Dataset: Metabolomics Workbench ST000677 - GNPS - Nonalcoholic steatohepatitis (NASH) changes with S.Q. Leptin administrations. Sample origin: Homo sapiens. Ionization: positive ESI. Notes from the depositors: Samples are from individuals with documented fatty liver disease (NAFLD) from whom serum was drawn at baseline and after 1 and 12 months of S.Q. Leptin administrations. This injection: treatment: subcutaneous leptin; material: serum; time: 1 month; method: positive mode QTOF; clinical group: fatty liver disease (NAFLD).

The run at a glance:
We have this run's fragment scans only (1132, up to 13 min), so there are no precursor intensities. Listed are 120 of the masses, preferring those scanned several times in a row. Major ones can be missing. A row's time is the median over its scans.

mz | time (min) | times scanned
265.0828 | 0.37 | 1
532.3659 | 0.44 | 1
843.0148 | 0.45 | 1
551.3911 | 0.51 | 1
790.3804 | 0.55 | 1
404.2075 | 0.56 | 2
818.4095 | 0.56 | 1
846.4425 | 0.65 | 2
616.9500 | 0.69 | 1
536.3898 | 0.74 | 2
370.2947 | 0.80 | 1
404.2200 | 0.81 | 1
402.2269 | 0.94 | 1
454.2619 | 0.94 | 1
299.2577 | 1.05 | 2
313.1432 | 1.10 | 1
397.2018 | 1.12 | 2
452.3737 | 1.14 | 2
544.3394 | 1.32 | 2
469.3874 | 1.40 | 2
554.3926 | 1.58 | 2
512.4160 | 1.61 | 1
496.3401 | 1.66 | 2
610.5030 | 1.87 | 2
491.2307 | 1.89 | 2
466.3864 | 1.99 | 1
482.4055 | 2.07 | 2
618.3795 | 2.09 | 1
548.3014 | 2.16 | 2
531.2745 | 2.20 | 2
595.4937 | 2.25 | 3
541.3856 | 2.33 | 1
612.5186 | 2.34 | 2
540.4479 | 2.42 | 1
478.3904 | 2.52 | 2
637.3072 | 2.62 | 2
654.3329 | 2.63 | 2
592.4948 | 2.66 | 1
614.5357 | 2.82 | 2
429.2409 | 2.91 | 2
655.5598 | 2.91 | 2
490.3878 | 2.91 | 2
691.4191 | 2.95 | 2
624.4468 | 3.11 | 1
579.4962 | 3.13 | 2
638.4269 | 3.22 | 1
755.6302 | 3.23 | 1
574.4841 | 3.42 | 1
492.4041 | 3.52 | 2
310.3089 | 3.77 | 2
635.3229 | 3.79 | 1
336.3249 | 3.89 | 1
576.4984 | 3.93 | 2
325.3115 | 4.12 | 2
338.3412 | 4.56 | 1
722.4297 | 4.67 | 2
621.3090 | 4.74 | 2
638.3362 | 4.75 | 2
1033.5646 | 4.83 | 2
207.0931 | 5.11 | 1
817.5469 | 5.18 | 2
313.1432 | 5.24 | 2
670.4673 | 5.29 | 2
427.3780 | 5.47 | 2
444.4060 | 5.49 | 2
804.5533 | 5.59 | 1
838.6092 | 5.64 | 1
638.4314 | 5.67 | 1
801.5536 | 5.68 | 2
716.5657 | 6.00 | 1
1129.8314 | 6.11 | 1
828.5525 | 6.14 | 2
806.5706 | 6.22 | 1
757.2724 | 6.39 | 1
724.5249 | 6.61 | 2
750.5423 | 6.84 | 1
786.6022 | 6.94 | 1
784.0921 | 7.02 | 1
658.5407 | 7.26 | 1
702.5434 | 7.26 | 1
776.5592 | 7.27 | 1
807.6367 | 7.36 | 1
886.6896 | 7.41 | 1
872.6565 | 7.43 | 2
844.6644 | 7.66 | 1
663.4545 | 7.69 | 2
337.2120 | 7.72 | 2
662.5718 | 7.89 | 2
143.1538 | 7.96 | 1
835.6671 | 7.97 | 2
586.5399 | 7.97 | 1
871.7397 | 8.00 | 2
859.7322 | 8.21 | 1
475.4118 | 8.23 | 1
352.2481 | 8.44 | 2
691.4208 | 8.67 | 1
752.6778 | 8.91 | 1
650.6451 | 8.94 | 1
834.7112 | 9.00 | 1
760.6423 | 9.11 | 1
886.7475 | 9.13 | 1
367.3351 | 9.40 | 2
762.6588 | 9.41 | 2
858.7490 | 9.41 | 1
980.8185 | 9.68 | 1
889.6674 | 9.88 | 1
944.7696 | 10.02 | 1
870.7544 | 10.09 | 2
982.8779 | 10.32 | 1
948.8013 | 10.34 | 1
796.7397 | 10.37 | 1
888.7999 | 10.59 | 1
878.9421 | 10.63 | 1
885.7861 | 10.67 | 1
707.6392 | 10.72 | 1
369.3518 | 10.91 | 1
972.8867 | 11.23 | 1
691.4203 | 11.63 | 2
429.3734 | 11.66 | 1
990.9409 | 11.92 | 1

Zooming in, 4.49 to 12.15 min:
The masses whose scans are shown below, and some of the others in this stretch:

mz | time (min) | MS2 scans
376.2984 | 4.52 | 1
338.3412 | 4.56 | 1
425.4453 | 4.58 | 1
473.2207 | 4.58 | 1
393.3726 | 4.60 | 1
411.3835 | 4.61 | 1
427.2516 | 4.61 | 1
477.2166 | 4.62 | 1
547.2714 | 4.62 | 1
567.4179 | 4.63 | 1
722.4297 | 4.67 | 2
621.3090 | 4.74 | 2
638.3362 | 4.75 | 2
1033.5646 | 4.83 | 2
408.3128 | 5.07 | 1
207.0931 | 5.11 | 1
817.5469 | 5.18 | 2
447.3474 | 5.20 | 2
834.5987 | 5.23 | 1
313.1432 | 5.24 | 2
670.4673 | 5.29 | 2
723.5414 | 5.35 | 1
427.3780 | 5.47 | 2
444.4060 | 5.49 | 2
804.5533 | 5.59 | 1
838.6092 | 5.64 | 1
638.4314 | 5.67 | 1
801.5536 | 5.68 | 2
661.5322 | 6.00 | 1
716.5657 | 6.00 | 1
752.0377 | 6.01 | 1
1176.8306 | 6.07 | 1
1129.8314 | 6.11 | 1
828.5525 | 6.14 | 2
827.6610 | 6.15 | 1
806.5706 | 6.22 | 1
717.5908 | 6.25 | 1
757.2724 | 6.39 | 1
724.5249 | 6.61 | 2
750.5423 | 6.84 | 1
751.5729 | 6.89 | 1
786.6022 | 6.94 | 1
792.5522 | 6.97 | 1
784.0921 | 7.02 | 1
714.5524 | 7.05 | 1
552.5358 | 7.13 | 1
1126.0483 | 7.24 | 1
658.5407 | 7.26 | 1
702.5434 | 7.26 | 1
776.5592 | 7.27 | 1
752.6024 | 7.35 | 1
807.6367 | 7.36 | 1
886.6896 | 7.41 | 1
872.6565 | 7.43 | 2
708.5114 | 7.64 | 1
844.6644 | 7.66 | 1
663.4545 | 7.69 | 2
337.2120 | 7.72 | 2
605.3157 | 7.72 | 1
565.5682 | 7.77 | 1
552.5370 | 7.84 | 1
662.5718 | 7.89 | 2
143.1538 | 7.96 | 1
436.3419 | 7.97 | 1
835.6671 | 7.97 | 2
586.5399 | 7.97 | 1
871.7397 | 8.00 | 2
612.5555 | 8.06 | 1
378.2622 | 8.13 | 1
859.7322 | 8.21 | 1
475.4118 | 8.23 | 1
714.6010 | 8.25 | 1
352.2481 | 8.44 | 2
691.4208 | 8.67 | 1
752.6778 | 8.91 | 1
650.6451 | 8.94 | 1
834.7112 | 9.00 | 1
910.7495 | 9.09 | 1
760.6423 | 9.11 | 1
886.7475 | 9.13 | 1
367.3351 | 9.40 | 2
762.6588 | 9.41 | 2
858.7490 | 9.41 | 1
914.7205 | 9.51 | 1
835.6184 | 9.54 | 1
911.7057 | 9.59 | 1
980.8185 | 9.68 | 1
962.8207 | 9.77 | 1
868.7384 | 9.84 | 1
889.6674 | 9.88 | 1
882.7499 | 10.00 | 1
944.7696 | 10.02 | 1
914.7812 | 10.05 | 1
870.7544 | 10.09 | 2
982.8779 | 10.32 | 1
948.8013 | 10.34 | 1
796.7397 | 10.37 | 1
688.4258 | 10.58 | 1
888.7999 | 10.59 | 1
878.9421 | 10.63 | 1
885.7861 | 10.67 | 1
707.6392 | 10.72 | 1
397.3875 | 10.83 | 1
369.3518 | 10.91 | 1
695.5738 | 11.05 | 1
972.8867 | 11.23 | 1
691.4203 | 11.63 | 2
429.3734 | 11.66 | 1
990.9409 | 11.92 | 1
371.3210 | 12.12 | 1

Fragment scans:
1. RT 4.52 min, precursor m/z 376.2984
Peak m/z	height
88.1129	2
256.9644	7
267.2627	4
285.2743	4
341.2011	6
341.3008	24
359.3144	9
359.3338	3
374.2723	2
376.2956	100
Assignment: Ion formula probably C22H43KNO+. This ion alone may not settle the call.

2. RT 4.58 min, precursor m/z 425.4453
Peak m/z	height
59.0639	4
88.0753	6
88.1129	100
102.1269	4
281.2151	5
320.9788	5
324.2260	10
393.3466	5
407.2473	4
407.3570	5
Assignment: Fragments with one fitting formula: 88.1129 C5H14N+, 88.0753 C4H10NO+. Candidate ion formulas, none certain: C27H57N2O+, score 0.21. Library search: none.

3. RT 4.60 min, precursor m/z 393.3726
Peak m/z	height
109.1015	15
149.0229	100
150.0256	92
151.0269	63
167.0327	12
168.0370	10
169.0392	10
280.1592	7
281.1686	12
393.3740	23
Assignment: Ion formula probably C26H49O2+. This ion alone may not settle the call. Some main peaks are unassigned, so the spectrum may be mixed.

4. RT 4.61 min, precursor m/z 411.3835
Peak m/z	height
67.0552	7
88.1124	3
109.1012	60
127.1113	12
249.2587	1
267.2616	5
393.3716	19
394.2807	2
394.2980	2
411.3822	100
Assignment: Ion formula C26H51O3+; adduct and structure open. This scan alone may not settle the call.
Annotated peaks:
109.1012: C8H13+
127.1113: C8H15O+
393.3716: C26H49O2+ (loss of H2O)
411.3822: C26H51O3+ (precursor)

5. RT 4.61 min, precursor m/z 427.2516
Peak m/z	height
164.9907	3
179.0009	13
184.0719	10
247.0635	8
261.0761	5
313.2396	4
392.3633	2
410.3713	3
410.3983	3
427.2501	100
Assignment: Formula: undetermined. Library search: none.

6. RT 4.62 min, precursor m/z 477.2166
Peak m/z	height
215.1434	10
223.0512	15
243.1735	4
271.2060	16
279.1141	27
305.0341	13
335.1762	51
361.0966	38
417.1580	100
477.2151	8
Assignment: Candidate ion formulas, none certain: C31H29N2O3+, score 0.18. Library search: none.

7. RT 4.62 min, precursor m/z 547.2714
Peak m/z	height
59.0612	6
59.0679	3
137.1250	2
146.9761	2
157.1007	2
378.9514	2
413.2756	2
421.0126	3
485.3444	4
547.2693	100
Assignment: Fragments with one fitting formula: 157.1007 C12H13+, 59.0612 C2H7N2+. Formula: undetermined. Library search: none.

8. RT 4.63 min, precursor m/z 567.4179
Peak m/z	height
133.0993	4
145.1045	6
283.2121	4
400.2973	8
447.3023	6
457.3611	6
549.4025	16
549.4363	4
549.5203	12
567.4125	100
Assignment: Formula: undetermined. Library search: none.

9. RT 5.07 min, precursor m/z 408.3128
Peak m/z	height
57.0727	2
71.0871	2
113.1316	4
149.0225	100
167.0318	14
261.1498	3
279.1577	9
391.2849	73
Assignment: Likely formula C24H38O4 ([M+NH4]+, ion C24H42NO4+).
Annotated peaks:
149.0225: C8H5O3+
279.1577: C16H23O4+ (loss of C8H19N)
391.2849: C24H39O4+ (loss of NH3)

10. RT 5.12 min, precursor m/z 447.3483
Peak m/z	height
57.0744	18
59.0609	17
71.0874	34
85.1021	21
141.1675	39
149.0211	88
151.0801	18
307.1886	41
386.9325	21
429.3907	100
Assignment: Fragments with one fitting formula: 59.0609 C2H7N2+. Formula: undetermined. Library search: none.

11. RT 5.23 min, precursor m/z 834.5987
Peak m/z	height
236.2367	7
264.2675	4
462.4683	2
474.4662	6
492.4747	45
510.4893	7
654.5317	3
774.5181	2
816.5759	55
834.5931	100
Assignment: Ion formula C44H84NO13+; adduct and structure open.
Annotated peaks:
236.2367: C16H30N+
264.2675: C18H34N+
474.4662: C32H60NO+
492.4747: C32H62NO2+
510.4893: C32H64NO3+
654.5317: C38H72NO7+ (loss of C6H12O6)
834.5931: C44H84NO13+ (precursor)

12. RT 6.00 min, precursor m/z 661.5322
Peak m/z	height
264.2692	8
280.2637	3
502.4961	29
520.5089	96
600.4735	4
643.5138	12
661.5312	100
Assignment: Probably PE-Cer 34:1;O2, C36H73N2O6P, as [M+H]+.
Annotated peaks:
264.2692: C18H34N+
502.4961: C34H64NO+
520.5089: C34H66NO2+ (loss of C2H8NO4P)
600.4735: C34H67NO5P+ (loss of C2H7NO)
643.5138: C36H72N2O5P+ (loss of H2O)
661.5312: C36H74N2O6P+ (precursor)

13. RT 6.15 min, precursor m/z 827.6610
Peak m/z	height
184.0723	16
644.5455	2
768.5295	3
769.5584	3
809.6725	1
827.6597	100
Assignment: Ion formula probably C47H92N2O7P+.
Annotated peaks:
184.0723: C5H15NO4P+
827.6597: C47H92N2O7P+ (precursor)

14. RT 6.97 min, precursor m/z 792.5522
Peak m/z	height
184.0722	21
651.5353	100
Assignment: Ion formula probably C45H79NO8P+.
Annotated peaks:
184.0722: C5H15NO4P+
651.5353: C43H71O4+ (loss of C2H8NO4P)

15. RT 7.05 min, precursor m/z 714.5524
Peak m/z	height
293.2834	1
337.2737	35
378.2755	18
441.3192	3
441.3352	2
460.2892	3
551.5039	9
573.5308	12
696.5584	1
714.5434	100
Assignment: Candidate ion formulas, none certain: C40H76NO9+, score 0.52. If right, neutral C40H75NO9, [M+H]+. Under C40H76NO9+: fragment formulas: 551.5039 C35H67O4+, 460.2892 C23H42NO8+, 441.3192 C25H45O6+, 337.2737 C21H37O3+, 293.2834 C20H37O+. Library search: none.

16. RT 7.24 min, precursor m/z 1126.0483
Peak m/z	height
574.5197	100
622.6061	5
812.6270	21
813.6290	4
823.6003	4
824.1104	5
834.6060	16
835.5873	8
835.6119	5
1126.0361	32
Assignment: Ion formula probably C70H138N2NaO6+. This ion alone may not settle the call. Some main peaks are unassigned, so the spectrum may be mixed.

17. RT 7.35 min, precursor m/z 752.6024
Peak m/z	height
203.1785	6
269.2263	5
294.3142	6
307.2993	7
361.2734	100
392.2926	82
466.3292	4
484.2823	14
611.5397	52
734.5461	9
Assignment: Candidate ion formulas, none certain: C44H82NO8+, score 0.83. If right, neutral C44H81NO8, [M+H]+. Under C44H82NO8+: assigned product ions: 611.5397 C41H71O3+, 392.2926 C27H38NO+, 361.2734 C23H37O3+, 307.2993 C21H39O+, 294.3142 C20H40N+, 269.2263 C20H29+, 203.1785 C15H23+. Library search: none.

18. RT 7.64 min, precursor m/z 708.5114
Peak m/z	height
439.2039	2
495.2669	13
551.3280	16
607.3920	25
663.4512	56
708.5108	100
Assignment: Mass differences fit C2H7N to 663.4512. Candidate ion formulas, none certain: C44H71NO4P+, score 0.11. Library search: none.

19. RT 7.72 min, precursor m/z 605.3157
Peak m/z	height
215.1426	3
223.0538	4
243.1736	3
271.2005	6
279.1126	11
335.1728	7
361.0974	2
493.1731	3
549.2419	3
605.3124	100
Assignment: Likely Bis (2,4-di-tert-butylphenyl) pentaerythritol diphosphite, CC(C)(C)c1ccc(OP2OCC3(CO2)COP(Oc2ccc(C(C)(C)C)cc2C(C)(C)C)OC3)c(C(C)(C)C)c1 (C33H50O6P2, [M+H]+).
Candidates for C33H50O6P2 [M+H]+, with the chance of each:
Bis (2,4-di-tert-butylphenyl) pentaerythritol diphosphite, CC(C)(C)c1ccc(OP2OCC3(CO2)COP(Oc2ccc(C(C)(C)C)cc2C(C)(C)C)OC3)c(C(C)(C)C)c1, p=71%
none of these, p=29%
Annotated peaks:
215.1426: C15H19O+
243.1736: C17H23O+
335.1728: C12H33O6P2+
361.0974: C15H23O6P2+
605.3124: C33H51O6P2+ (precursor)

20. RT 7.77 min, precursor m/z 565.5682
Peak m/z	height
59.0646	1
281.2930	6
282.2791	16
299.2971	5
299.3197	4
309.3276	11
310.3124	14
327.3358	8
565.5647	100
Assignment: Likely N-[2-(hexadecanoylamino)ethyl]octadecanamide, CCCCCCCCCCCCCCCCCC(=O)NCCNC(=O)CCCCCCCCCCCCCCC or a close isomer (C36H72N2O2, [M+H]+).
Annotated peaks:
282.2791: C18H36NO+
309.3276: C20H41N2+
327.3358: C20H43N2O+
565.5647: C36H73N2O2+ (precursor)

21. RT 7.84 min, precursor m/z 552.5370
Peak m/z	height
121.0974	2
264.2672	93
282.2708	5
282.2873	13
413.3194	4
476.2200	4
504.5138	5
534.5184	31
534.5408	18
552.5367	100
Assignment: Probably Cer 35:1;O2, C35H69NO3, as [M+H]+.
Annotated peaks:
264.2672: C18H34N+
504.5138: C34H66NO+ (loss of CH4O2)
552.5367: C35H70NO3+ (precursor)

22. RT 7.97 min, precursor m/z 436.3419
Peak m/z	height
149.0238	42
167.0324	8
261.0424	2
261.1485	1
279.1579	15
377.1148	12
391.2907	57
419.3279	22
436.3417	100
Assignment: Ion formula C26H46NO4+; adduct and structure open. This scan alone may not settle the call.

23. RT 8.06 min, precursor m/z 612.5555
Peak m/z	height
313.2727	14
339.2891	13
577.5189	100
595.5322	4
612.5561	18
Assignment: Likely formula C37H70O5 ([M+NH4]+, ion C37H74NO5+).
Annotated peaks:
313.2727: C19H37O3+
339.2891: C21H39O3+
577.5189: C37H69O4+ (loss of H2O + NH3)
612.5561: C37H74NO5+ (precursor)

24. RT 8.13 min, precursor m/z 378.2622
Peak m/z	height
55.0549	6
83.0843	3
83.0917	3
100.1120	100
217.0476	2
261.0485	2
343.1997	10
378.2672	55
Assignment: Fragments with one fitting formula: 100.1120 C6H14N+, 55.0549 C4H7+. Candidate ion formulas, none certain: C22H36NO4+, score 0.34. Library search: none.

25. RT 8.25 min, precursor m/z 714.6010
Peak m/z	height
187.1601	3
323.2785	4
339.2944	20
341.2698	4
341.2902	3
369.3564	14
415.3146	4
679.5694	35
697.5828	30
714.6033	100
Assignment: Ion formula probably C43H81NNaO5+. This ion alone may not settle the call.

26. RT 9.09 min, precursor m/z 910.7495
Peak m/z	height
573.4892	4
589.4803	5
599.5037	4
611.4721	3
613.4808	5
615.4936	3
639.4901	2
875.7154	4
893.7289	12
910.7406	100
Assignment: Mass differences fit H2O + NH3 to 875.7154. Formula: undetermined. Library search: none. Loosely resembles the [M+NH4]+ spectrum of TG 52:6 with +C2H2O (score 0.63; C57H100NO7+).

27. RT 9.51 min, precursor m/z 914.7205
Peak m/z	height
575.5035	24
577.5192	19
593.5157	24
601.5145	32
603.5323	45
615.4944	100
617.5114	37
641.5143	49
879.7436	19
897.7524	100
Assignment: Ion formula probably C59H96NO6+.
Annotated peaks:
575.5035: C37H67O4+
577.5192: C37H69O4+
603.5323: C39H71O4+
615.4944: C39H67O5+
617.5114: C39H69O5+
641.5143: C41H69O5+

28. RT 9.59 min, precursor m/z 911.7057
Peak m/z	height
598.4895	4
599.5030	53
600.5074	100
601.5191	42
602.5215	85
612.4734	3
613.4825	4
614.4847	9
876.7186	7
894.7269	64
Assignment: Ion formula probably C55H100KO7+.
Annotated peaks:
599.5030: C39H67O4+
600.5074: C39H68O4+•
601.5191: C39H69O4+
602.5215: C41H71K+•

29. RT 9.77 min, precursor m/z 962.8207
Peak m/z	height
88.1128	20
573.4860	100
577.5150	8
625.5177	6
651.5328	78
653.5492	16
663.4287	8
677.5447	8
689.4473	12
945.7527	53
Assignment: Ion formula probably C62H108NO6+.
Annotated peaks:
573.4860: C37H65O4+
625.5177: C41H69O4+
651.5328: C43H71O4+
653.5492: C43H73O4+

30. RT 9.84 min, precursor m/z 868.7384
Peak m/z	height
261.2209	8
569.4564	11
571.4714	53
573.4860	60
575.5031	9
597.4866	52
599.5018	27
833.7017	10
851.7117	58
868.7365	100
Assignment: [M+NH4]+ of TG 52:6, C55H94O6 (rule-based lipid annotation). Sum composition; the individual chains are not resolved.
Annotated peaks:
261.2209: C18H29O+
569.4564: C37H61O4+
571.4714: C37H63O4+
573.4860: C37H65O4+
575.5031: C37H67O4+
597.4866: C39H65O4+
599.5018: C39H67O4+
833.7017: C55H93O5+ (loss of H2O + NH3)
851.7117: C55H95O6+ (loss of NH3)
868.7365: C55H98NO6+ (precursor)

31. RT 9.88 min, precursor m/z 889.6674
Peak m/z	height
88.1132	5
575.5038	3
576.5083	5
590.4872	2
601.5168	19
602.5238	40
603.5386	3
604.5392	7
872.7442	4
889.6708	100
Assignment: Elutes with scan 30, and together they fit one molecule, C55H94O6, as [M+NH4]+ there and [M+K]+ here. So this ion is probably C55H94KO6+.
Annotated peaks:
575.5038: C37H67O4+
576.5083: C37H68O4+•
601.5168: C39H69O4+
602.5238: C39H70O4+•
604.5392: C39H72O4+•
889.6708: C55H94KO6+ (precursor)

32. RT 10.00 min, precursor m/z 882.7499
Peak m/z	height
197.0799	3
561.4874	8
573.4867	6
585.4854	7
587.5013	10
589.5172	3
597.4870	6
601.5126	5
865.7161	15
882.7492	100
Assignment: Ion formula C56H100NO6+; adduct and structure open. Class: Glycerolipids.
Annotated peaks:
197.0799: C10H13O4+
561.4874: C36H65O4+
573.4867: C37H65O4+
585.4854: C38H65O4+
587.5013: C38H67O4+
589.5172: C38H69O4+
597.4870: C39H65O4+
882.7492: C56H100NO6+ (precursor)

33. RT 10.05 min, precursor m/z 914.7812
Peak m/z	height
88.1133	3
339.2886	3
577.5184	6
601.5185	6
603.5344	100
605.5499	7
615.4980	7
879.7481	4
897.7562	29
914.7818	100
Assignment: Ion formula probably C57H104NO7+.
Annotated peaks:
577.5184: C37H69O4+
601.5185: C39H69O4+
603.5344: C39H71O4+
605.5499: C39H73O4+
615.4980: C39H67O5+
897.7562: C57H101O7+ (loss of NH3)
914.7818: C57H104NO7+ (precursor)

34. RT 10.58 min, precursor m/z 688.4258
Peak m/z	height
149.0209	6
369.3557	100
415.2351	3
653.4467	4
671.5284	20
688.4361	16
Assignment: Ion formula probably C34H67NNaO7S2+.
Annotated peaks:
369.3557: C24H49S+

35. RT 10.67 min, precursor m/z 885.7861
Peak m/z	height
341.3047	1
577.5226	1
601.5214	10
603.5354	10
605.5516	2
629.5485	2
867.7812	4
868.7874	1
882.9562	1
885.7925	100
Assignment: Ion formula probably C57H105O6+.
Annotated peaks:
341.3047: C21H41O3+
601.5214: C39H69O4+
603.5354: C39H71O4+
605.5516: C39H73O4+
629.5485: C41H73O4+
867.7812: C57H103O5+ (loss of H2O)
885.7925: C57H105O6+ (precursor)

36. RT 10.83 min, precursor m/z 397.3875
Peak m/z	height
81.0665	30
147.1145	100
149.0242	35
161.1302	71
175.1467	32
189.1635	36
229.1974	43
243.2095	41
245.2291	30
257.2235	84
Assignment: Formula: undetermined. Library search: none.

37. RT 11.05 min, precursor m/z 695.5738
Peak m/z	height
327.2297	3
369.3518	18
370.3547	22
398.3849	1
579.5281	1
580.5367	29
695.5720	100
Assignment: Ion formula probably C47H76NaO2+.
Annotated peaks:
369.3518: C27H45+
695.5720: C47H76NaO2+ (precursor)

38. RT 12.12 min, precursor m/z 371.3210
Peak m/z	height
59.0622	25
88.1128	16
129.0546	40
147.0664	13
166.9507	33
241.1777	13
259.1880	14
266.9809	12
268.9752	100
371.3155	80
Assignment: Fragments with one fitting formula: 129.0546 C6H9O3+, 88.1128 C5H14N+. Formula: undetermined. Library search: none.

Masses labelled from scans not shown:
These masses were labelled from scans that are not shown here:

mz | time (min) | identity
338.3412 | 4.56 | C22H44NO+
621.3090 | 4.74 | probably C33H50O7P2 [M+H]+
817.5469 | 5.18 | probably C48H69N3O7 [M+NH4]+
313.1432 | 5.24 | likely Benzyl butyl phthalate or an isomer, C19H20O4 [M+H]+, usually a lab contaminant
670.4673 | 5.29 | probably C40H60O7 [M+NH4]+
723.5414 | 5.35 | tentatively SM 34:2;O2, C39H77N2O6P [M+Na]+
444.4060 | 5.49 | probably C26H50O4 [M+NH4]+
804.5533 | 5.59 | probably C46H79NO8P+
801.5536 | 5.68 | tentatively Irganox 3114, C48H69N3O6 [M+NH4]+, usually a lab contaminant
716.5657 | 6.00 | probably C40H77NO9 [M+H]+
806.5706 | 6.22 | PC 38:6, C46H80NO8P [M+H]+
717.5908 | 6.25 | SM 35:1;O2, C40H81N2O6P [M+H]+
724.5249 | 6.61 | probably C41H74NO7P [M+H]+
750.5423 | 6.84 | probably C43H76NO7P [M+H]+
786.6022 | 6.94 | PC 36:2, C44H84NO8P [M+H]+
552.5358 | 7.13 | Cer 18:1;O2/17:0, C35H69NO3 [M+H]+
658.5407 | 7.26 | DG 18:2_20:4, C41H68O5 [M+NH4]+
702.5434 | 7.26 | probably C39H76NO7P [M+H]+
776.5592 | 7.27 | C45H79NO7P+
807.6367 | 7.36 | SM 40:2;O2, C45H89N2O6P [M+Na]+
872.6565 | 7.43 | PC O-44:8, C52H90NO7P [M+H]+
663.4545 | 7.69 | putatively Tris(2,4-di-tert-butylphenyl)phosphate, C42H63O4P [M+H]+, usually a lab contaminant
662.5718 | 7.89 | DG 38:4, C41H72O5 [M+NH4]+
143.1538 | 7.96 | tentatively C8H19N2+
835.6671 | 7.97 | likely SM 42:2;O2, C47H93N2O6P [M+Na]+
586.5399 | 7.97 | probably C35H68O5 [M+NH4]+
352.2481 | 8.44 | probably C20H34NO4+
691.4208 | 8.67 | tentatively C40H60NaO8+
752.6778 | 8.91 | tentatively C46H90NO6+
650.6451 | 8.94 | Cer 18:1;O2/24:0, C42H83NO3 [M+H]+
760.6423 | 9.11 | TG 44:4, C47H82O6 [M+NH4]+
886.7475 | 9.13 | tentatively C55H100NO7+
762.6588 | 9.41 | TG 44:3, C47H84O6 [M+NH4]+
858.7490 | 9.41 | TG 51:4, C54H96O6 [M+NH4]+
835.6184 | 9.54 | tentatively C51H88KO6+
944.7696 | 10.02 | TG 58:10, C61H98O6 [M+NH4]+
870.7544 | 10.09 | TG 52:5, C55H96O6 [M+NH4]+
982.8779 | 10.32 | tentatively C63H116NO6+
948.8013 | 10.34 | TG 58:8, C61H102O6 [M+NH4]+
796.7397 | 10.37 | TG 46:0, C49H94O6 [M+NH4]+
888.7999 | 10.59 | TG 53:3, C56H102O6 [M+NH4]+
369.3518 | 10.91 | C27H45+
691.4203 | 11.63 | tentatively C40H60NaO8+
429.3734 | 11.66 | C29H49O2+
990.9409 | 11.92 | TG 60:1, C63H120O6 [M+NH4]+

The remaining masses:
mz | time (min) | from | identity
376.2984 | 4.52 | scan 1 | tentatively C22H43KNO+
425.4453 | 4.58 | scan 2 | no label
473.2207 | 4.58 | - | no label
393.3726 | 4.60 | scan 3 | tentatively C26H49O2+ (the spectrum may be mixed)
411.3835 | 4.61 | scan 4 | probably C26H51O3+
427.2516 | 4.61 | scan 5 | no label
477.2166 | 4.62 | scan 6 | no label
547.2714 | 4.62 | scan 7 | no label
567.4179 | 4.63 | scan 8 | no label
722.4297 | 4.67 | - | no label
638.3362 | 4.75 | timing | probably [M+NH4]+ of the molecule that gives 621.3090 (C33H50O7P2)
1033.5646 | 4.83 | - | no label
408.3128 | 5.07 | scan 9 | probably C24H38O4 [M+NH4]+
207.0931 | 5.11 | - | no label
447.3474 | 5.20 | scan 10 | no label
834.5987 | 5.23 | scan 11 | C44H84NO13+
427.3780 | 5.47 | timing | probably [M+H]+ of the molecule that gives 444.4060 (C26H50O4)
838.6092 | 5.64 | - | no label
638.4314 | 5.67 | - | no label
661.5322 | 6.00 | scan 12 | likely PE-Cer 34:1;O2, C36H73N2O6P [M+H]+
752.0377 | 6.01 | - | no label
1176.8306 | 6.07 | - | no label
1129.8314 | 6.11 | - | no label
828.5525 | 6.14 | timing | probably [M+Na]+ of the molecule that gives 806.5706 (PC 38:6)
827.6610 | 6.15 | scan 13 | tentatively C47H92N2O7P+
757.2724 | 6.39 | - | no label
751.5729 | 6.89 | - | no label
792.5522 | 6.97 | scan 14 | tentatively C45H79NO8P+
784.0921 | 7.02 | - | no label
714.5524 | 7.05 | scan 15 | no label
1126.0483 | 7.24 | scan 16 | tentatively C70H138N2NaO6+ (the spectrum may be mixed)
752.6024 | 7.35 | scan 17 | no label
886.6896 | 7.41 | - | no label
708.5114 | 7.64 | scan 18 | no label
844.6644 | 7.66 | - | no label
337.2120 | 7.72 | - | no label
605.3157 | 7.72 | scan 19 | likely Bis (2,4-di-tert-butylphenyl) pentaerythritol diphosphite, C33H50O6P2 [M+H]+, usually a lab contaminant
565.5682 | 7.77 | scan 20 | likely N-[2-(hexadecanoylamino)ethyl]octadecanamide or an isomer, C36H72N2O2 [M+H]+, usually a lab contaminant
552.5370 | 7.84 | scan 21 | likely Cer 35:1;O2, C35H69NO3 [M+H]+
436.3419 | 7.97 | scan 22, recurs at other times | probably C26H46NO4+ (perhaps background, or a peak's tail)
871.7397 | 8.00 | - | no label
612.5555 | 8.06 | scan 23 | probably C37H70O5 [M+NH4]+
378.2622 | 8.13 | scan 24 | no label
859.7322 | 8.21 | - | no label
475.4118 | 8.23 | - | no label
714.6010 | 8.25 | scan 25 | tentatively C43H81NNaO5+
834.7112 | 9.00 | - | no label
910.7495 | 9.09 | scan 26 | no label
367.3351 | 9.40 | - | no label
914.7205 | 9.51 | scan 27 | tentatively C59H96NO6+
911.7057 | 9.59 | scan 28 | tentatively C55H100KO7+
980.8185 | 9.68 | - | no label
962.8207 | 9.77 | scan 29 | tentatively C62H108NO6+
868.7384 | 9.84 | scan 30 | TG 52:6, C55H94O6 [M+NH4]+
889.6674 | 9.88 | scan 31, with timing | probably [M+K]+ of the molecule that gives 868.7384 (TG 52:6)
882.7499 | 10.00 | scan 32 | C56H100NO6+
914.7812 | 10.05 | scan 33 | tentatively C57H104NO7+
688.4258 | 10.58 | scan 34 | tentatively C34H67NNaO7S2+
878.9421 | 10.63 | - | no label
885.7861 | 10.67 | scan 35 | tentatively C57H105O6+
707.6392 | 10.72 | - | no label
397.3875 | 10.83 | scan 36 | no label
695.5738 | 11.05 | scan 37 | tentatively C47H76NaO2+
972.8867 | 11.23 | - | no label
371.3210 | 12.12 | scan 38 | no label

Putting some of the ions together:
- At 4.74 min, 2 masses probably come from one molecule, C33H50O7P2: 621.3090 [M+H]+ and 638.3362 [M+NH4]+.
- At 5.49 min, 2 masses probably come from one molecule, C26H50O4: 444.4060 [M+NH4]+ and 427.3780 [M+H]+.
- At 6.22 min, 2 masses probably come from one molecule, PC 38:6 (C46H80NO8P): 806.5706 [M+H]+ and 828.5525 [M+Na]+.
- At 9.84 min, 2 masses probably come from one molecule, TG 52:6 (C55H94O6): 868.7384 [M+NH4]+ and 889.6674 [M+K]+.